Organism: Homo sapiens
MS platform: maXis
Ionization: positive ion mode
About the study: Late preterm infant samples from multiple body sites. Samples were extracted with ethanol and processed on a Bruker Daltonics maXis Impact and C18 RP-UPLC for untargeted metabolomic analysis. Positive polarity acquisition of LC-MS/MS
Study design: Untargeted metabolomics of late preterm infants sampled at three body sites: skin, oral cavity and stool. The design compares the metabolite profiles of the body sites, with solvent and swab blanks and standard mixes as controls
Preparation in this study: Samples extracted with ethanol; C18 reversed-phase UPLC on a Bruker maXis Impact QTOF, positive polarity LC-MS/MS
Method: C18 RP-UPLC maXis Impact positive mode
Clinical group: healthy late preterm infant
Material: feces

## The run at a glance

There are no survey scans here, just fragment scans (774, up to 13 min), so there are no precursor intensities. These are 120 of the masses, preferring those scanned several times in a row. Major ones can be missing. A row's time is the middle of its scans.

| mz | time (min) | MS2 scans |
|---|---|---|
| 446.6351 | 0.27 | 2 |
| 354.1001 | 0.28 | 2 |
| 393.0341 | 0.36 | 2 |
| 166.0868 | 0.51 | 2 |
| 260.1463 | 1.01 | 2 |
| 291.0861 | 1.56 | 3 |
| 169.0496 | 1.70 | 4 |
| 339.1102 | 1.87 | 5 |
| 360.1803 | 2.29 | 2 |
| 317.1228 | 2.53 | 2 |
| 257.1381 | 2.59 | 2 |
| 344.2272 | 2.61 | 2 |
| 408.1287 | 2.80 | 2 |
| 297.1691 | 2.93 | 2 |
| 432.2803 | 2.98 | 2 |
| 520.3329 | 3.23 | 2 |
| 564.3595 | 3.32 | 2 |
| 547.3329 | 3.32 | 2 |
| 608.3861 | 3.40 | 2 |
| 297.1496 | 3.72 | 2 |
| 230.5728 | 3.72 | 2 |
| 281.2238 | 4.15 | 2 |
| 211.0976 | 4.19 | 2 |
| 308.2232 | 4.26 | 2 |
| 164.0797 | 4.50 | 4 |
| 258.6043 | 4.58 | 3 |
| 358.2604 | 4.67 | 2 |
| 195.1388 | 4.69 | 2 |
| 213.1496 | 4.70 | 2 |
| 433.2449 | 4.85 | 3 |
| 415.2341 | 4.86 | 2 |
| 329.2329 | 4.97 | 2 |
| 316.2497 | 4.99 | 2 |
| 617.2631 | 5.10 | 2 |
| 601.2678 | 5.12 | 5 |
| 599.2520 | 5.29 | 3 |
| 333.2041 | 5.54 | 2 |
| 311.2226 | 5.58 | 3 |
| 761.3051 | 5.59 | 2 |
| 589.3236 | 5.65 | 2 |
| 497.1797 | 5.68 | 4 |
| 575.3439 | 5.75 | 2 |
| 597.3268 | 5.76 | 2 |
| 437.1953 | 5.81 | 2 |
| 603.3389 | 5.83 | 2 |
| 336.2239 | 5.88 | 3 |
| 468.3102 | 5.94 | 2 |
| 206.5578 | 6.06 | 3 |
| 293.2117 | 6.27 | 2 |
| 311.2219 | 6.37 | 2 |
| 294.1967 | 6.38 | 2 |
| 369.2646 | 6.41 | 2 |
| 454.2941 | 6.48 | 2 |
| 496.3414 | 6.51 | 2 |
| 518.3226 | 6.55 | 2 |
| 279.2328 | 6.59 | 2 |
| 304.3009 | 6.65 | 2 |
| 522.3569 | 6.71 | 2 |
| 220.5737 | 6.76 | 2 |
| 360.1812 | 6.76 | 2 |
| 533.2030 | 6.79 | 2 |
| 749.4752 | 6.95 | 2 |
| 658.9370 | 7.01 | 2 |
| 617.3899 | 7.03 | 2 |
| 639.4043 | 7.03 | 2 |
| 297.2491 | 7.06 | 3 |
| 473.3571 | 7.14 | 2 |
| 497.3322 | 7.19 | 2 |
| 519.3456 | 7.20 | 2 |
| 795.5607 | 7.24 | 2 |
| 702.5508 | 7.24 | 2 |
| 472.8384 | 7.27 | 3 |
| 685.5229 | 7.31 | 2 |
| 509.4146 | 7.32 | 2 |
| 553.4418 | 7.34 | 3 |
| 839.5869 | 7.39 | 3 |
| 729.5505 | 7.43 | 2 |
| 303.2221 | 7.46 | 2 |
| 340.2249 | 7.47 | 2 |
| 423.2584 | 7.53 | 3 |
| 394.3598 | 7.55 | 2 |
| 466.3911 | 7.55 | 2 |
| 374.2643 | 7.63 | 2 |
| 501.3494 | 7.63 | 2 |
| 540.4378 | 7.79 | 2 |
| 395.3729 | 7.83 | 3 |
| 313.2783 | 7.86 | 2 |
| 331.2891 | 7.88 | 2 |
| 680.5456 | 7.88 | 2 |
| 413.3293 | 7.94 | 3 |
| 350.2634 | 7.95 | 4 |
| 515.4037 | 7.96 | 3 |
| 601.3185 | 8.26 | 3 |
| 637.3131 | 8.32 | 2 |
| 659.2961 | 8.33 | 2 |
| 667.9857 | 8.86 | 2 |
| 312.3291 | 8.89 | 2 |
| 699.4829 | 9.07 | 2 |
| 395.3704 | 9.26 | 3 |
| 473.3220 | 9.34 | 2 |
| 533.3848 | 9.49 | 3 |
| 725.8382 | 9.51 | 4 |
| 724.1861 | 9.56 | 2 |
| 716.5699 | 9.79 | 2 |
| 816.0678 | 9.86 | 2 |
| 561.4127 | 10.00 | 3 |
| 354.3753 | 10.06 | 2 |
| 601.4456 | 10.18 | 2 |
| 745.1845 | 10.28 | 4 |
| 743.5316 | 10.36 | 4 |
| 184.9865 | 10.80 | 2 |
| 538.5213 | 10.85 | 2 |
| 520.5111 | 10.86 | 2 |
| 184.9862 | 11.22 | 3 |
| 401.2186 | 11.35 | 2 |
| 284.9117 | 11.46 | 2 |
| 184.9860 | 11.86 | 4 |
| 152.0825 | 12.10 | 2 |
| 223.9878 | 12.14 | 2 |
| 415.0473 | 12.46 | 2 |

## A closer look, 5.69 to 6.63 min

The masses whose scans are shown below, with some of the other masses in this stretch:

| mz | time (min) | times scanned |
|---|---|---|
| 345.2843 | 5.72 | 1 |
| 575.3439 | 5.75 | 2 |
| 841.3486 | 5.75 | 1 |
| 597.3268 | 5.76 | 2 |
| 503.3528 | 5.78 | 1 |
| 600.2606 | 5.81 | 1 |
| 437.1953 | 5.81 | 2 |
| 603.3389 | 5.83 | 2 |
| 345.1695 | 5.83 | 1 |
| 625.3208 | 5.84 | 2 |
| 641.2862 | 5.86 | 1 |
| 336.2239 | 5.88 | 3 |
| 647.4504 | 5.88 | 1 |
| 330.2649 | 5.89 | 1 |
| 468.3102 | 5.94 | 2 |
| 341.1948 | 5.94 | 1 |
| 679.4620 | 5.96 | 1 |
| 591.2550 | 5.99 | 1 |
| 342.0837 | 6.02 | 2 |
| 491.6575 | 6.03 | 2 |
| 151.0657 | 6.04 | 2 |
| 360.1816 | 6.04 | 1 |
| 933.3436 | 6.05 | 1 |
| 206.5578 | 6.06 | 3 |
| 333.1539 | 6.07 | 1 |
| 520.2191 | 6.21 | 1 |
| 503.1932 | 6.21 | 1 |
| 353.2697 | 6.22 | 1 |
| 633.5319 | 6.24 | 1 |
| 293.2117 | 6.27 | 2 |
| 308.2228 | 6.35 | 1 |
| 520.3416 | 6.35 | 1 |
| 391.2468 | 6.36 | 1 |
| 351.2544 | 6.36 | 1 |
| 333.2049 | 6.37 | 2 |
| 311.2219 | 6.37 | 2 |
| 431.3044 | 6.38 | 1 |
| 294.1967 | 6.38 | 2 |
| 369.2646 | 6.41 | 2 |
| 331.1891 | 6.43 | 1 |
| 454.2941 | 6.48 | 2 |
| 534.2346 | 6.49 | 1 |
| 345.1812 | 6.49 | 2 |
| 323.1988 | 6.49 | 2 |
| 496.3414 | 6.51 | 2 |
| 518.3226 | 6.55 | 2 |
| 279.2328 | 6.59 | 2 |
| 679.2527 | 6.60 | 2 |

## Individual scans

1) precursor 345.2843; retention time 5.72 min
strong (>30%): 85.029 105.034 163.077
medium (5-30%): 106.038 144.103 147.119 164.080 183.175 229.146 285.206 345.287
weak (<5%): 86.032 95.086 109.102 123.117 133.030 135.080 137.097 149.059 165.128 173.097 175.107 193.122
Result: Ion formula probably C19H38NO4+. The selected precursor is its M+1 isotope peak. (p = 0.67)

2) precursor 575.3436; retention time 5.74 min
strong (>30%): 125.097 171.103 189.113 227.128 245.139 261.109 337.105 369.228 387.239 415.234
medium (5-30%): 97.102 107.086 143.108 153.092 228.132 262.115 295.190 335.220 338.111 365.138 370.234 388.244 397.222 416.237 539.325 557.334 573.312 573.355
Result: Ion formula probably C29H51O11+.
Peaks: 557.334: C29H49O10+ (loss of H2O); 539.325: C29H47O9+ (loss of 2 H2O); 415.234: C21H35O8+; 397.222: C21H33O7+; 387.239: C20H35O7+; 369.228: C20H33O6+; 335.220: C20H31O4+; 295.190: C17H27O4+; 245.139: C12H21O5+; 227.128: C12H19O4+; 189.113: C9H17O4+; 171.103: C9H15O3+; 153.092: C9H13O2+; 143.108: C8H15O2+; 125.097: C8H13O+; 107.086: C8H11+; 97.102: C7H13+

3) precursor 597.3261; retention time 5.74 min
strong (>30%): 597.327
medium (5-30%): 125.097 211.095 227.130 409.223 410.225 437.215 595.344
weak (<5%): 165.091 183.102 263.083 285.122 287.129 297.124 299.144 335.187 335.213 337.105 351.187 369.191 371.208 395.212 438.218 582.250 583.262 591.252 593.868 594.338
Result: The ion is C29H50NaO11+. (p = 0.96). Likely class: Glycerolipids. A better scan would help confirm this.
Peaks: 597.327: C29H50NaO11+ (precursor); 437.215: C21H34NaO8+; 395.212: C21H31O7+; 285.122: C10H21O9+; 227.130: C12H19O4+; 125.097: C8H13O+

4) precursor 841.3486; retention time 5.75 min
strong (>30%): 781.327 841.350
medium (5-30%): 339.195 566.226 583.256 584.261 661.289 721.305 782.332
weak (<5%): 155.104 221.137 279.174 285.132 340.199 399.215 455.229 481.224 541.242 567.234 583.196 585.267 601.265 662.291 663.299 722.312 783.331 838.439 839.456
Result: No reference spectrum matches. No formula scored well. Precursor loses C2H4O2 to 781.327, C6H12O6 to 661.289.

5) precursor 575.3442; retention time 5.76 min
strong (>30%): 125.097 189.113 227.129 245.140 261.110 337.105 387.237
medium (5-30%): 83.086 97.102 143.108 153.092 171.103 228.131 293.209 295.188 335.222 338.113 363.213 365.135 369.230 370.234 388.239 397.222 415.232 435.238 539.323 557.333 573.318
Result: Ion formula probably C29H51O11+. (p = 0.72).
Peaks: 557.333: C29H49O10+ (loss of H2O); 539.323: C29H47O9+ (loss of 2 H2O); 415.232: C21H35O8+; 397.222: C21H33O7+; 387.237: C20H35O7+; 369.230: C20H33O6+; 335.222: C20H31O4+; 293.209: C18H29O3+; 245.140: C12H21O5+; 227.129: C12H19O4+; 189.113: C9H17O4+; 171.103: C9H15O3+; 153.092: C9H13O2+; 143.108: C8H15O2+; 125.097: C8H13O+; 97.102: C7H13+; 83.086: C6H11+

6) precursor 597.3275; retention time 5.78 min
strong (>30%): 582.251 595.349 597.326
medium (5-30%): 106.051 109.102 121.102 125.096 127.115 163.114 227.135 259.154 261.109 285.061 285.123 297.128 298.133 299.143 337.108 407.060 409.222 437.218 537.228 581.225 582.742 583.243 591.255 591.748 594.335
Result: The ion is C29H50NaO11+. A better scan would help confirm this.

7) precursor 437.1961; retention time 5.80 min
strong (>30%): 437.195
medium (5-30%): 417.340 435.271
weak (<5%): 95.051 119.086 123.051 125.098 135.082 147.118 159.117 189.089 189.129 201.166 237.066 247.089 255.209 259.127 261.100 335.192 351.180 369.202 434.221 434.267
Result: Ion formula probably C24H30NaO6+. A better scan would help confirm this.

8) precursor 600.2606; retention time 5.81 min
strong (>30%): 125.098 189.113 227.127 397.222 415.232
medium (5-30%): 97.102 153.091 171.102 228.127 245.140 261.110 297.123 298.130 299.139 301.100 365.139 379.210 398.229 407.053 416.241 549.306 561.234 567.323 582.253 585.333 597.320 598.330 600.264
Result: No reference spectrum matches. Candidate ion formulas, none certain: C23H42N3O15+ 0.19. Precursor loses H2O to 582.253. By mass alone: 97.102 C7H13+.

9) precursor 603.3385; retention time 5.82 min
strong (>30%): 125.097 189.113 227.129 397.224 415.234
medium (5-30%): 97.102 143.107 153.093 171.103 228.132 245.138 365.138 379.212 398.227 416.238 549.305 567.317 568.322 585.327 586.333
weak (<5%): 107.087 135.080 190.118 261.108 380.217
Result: Ion formula probably C30H51O12+.
Peaks: 585.327: C30H49O11+ (loss of H2O); 567.317: C30H47O10+ (loss of 2 H2O); 549.305: C30H45O9+ (loss of 3 H2O); 415.234: C21H35O8+; 397.224: C21H33O7+; 379.212: C21H31O6+; 245.138: C12H21O5+; 227.129: C12H19O4+; 189.113: C9H17O4+; 171.103: C9H15O3+; 153.093: C9H13O2+; 143.107: C8H15O2+; 125.097: C8H13O+; 97.102: C7H13+

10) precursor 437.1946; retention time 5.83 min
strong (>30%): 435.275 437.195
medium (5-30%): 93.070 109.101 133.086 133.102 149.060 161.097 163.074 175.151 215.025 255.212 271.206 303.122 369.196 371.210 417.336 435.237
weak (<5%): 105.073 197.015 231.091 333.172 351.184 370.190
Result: Ion formula probably C24H30NaO6+. A better scan would help confirm this.

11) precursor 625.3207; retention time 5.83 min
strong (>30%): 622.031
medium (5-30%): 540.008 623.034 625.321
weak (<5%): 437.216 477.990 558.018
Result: Ion formula probably C30H50NaO12+. A better scan would help confirm this. Much of the strong signal is not assigned to this ion.

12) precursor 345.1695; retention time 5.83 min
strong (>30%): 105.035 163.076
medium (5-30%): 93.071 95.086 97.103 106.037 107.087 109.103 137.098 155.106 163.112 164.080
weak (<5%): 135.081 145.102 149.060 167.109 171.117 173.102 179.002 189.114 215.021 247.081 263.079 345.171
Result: Ion formula probably C20H25O5+. This spectrum alone may not be enough to confirm it. (p = 0.54).
Peaks: 345.171: C20H25O5+ (precursor); 189.114: C9H17O4+; 171.117: C13H15+; 163.112: C11H15O+; 163.076: C10H11O2+; 137.098: C9H13O+; 135.081: C9H11O+; 109.103: C8H13+; 107.087: C8H11+; 105.035: C7H5O+; 97.103: C7H13+; 95.086: C7H11+; 93.071: C7H9+

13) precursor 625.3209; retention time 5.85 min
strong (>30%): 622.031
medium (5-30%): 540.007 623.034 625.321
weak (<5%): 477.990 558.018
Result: Ion formula probably C30H50NaO12+. A better scan would help confirm this. Much of the strong signal is not assigned to this ion.

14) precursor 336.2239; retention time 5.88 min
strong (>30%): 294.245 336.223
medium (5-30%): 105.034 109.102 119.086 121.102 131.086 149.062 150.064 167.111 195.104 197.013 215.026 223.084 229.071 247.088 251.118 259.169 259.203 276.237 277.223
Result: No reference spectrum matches. No formula scored well. By mass alone: 121.102 C9H13+, 109.102 C8H13+.

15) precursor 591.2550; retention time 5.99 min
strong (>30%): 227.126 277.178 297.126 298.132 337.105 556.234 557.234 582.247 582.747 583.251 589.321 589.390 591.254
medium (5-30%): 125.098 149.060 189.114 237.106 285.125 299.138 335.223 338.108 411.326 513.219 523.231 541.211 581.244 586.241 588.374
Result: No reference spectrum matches. No formula scored well. By mass alone: 125.098 C8H13O+.

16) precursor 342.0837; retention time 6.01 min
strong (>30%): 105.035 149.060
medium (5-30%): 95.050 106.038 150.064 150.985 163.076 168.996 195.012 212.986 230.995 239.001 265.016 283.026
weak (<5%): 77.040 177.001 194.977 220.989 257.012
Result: Reads as calcium adduct ion (CaC17H19N2OCl+). (p = 0.55)

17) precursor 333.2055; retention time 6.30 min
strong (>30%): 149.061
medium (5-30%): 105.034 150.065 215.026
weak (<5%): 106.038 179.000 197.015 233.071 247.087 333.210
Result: C18H30NaO4+; most likely C18H30O4 as [M+Na]+. No structure assigned. Another ion of the same compound would help confirm this. (p = 0.83).
Peaks: 149.061: C9H9O2+; 105.034: C7H5O+

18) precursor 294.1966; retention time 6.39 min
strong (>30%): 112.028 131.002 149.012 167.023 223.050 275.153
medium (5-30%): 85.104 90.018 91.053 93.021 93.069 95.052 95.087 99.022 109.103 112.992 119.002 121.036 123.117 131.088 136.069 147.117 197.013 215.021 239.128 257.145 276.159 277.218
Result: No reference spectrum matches. No formula scored well. By mass alone: 109.103 C8H13+, 95.087 C7H11+.

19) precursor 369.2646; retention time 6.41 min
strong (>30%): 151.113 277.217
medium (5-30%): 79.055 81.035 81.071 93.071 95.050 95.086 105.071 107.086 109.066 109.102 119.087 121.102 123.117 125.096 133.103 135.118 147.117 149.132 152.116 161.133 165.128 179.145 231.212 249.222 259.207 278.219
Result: Likely the lipid MG 18:3;O (C21H36O5, [M+H]+). (p = 0.73).
Peaks: 277.217: C18H29O2+ (loss of C3H8O3); 259.207: C18H27O+; 249.222: C17H29O+; 231.212: C17H27+; 179.145: C12H19O+; 165.128: C11H17O+; 161.133: C12H17+; 151.113: C10H15O+; 149.132: C11H17+; 147.117: C11H15+; 135.118: C10H15+; 133.103: C10H13+; 125.096: C8H13O+; 123.117: C9H15+; 121.102: C9H13+; 119.087: C9H11+; 109.102: C8H13+; 109.066: C7H9O+; 107.086: C8H11+; 105.071: C8H9+; 95.086: C7H11+; 95.050: C6H7O+; 93.071: C7H9+; 81.071: C6H9+; 81.035: C5H5O+; 79.055: C6H7+

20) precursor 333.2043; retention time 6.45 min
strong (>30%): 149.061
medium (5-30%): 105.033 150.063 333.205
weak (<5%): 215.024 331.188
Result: C18H30NaO4+; most likely C18H30O4 as [M+Na]+. No structure assigned. Another ion of the same compound would help confirm this. (p = 0.72).
Peaks: 333.205: C18H30NaO4+ (precursor); 149.061: C9H9O2+

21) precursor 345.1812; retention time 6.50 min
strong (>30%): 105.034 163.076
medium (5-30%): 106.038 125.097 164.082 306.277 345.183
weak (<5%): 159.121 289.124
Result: [M+Na]+ of C15H31O5P; best candidate, uncertain: butyl 3-dibutoxyphosphorylpropanoate, CCCCOC(=O)CCP(=O)(OCCCC)OCCCC. (p = 0.68). Likely class: Organic phosphonic acids and derivatives. Another ion of the same compound would help confirm this.
Peaks: 345.183: C15H31NaO5P+ (precursor); 163.076: C10H11O2+; 125.097: C8H13O+; 105.034: C7H5O+

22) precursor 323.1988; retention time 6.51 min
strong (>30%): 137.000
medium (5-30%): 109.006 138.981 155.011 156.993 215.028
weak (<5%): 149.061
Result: Elutes with scan 21, and the two masses fit one molecule, C15H31O5P, as [M+Na]+ there and [M+H]+ here. So this ion is probably C15H32O5P+.
Chance of each structure for C15H31O5P [M+H]+: butyl 3-dibutoxyphosphorylpropanoate, CCCCOC(=O)CCP(=O)(OCCCC)OCCCC 0.49; not listed 0.51
Peaks: 155.011: C3H8O5P+; 149.061: C9H9O2+; 138.981: C2H4O5P+; 137.000: C3H6O4P+; 109.006: C2H6O3P+

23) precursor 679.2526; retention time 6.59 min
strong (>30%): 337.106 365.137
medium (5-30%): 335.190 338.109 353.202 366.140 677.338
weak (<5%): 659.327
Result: Ion formula probably C38H40NaO10+. Another ion of the same compound would help confirm this. (p = 0.69).
Peaks: 335.190: C19H27O5+

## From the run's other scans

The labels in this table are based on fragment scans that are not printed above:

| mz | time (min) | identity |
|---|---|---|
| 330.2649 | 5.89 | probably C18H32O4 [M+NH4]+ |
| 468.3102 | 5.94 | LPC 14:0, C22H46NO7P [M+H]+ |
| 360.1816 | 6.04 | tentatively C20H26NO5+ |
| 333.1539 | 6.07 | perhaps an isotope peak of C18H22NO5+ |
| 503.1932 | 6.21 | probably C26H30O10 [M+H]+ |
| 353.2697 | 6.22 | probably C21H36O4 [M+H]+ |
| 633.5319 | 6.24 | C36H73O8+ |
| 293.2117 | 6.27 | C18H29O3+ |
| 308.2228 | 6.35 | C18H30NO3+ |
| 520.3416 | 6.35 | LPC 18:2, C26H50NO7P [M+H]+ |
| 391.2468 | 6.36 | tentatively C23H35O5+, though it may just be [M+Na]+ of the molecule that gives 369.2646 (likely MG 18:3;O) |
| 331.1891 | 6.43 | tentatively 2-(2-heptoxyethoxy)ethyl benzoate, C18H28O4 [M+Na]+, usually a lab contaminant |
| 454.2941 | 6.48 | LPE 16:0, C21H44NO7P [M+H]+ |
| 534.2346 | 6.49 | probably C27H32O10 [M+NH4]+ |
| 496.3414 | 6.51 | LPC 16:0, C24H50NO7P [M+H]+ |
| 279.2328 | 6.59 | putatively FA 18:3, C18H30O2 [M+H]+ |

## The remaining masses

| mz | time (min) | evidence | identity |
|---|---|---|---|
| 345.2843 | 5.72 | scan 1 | perhaps an isotope peak of C19H38NO4+ |
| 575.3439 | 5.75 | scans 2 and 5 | tentatively C29H51O11+ |
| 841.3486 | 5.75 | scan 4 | unassigned |
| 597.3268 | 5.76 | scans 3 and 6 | probably C29H50NaO11+ |
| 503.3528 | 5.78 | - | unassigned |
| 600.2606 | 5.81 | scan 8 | unassigned |
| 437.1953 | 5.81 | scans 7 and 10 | tentatively C24H30NaO6+ |
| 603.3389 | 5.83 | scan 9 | tentatively C30H51O12+ |
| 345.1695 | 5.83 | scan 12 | tentatively C20H25O5+ |
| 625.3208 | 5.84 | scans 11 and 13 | tentatively C30H50NaO12+ (the spectrum may be mixed) |
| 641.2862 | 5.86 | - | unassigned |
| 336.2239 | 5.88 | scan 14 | unassigned |
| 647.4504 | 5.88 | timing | probably [2M+Na]+ of the molecule that gives 330.2649 (C18H32O4) |
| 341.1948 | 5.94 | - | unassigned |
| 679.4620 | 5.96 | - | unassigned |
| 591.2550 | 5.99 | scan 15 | unassigned |
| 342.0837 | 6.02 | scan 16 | probably a calcium adduct ion |
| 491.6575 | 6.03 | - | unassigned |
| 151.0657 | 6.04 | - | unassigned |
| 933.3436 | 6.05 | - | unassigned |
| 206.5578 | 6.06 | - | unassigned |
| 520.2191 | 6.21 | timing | probably [M+NH4]+ of the molecule that gives 503.1932 (C26H30O10) |
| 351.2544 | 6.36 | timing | probably [M+H-H2O]+ of the molecule that gives 369.2646 (likely MG 18:3;O) |
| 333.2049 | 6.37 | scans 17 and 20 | probably C18H30O4 [M+Na]+ |
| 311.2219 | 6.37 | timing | probably [M+H]+ of the molecule that gives 333.2049 (C18H30O4) |
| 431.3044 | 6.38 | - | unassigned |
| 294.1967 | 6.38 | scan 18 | unassigned |
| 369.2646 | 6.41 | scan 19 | likely MG 18:3;O, C21H36O5 [M+H]+ |
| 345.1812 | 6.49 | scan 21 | tentatively butyl 3-dibutoxyphosphorylpropanoate, C15H31O5P [M+Na]+, usually a lab contaminant |
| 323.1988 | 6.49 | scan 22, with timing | probably [M+H]+ of the molecule that gives 345.1812 (tentatively butyl 3-dibutoxyphosphorylpropanoate), usually a lab contaminant |
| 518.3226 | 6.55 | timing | probably [M+Na]+ of the molecule that gives 496.3414 (LPC 16:0) |
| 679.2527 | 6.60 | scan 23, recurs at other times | tentatively C38H40NaO10+ (perhaps background, or a peak's tail) |

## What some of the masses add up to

- At 5.89 min, 2 masses probably come from one molecule, C18H32O4: 330.2649 [M+NH4]+ and 647.4504 [2M+Na]+.
- At 6.21 min, 2 masses probably come from one molecule, C26H30O10: 503.1932 [M+H]+ and 520.2191 [M+NH4]+.
- At 6.37 min, 2 masses probably come from one molecule, C18H30O4: 333.2049 [M+Na]+ and 311.2219 [M+H]+.
- At 6.41 min, 2 masses probably come from one molecule, likely MG 18:3;O (C21H36O5): 369.2646 [M+H]+ and 351.2544 [M+H-H2O]+.
- At 6.49 min, 2 masses probably come from one molecule, tentatively butyl 3-dibutoxyphosphorylpropanoate (C15H31O5P), usually a lab contaminant: 345.1812 [M+Na]+ and 323.1988 [M+H]+.
- At 6.51 min, 2 masses probably come from one molecule, LPC 16:0 (C24H50NO7P): 496.3414 [M+H]+ and 518.3226 [M+Na]+.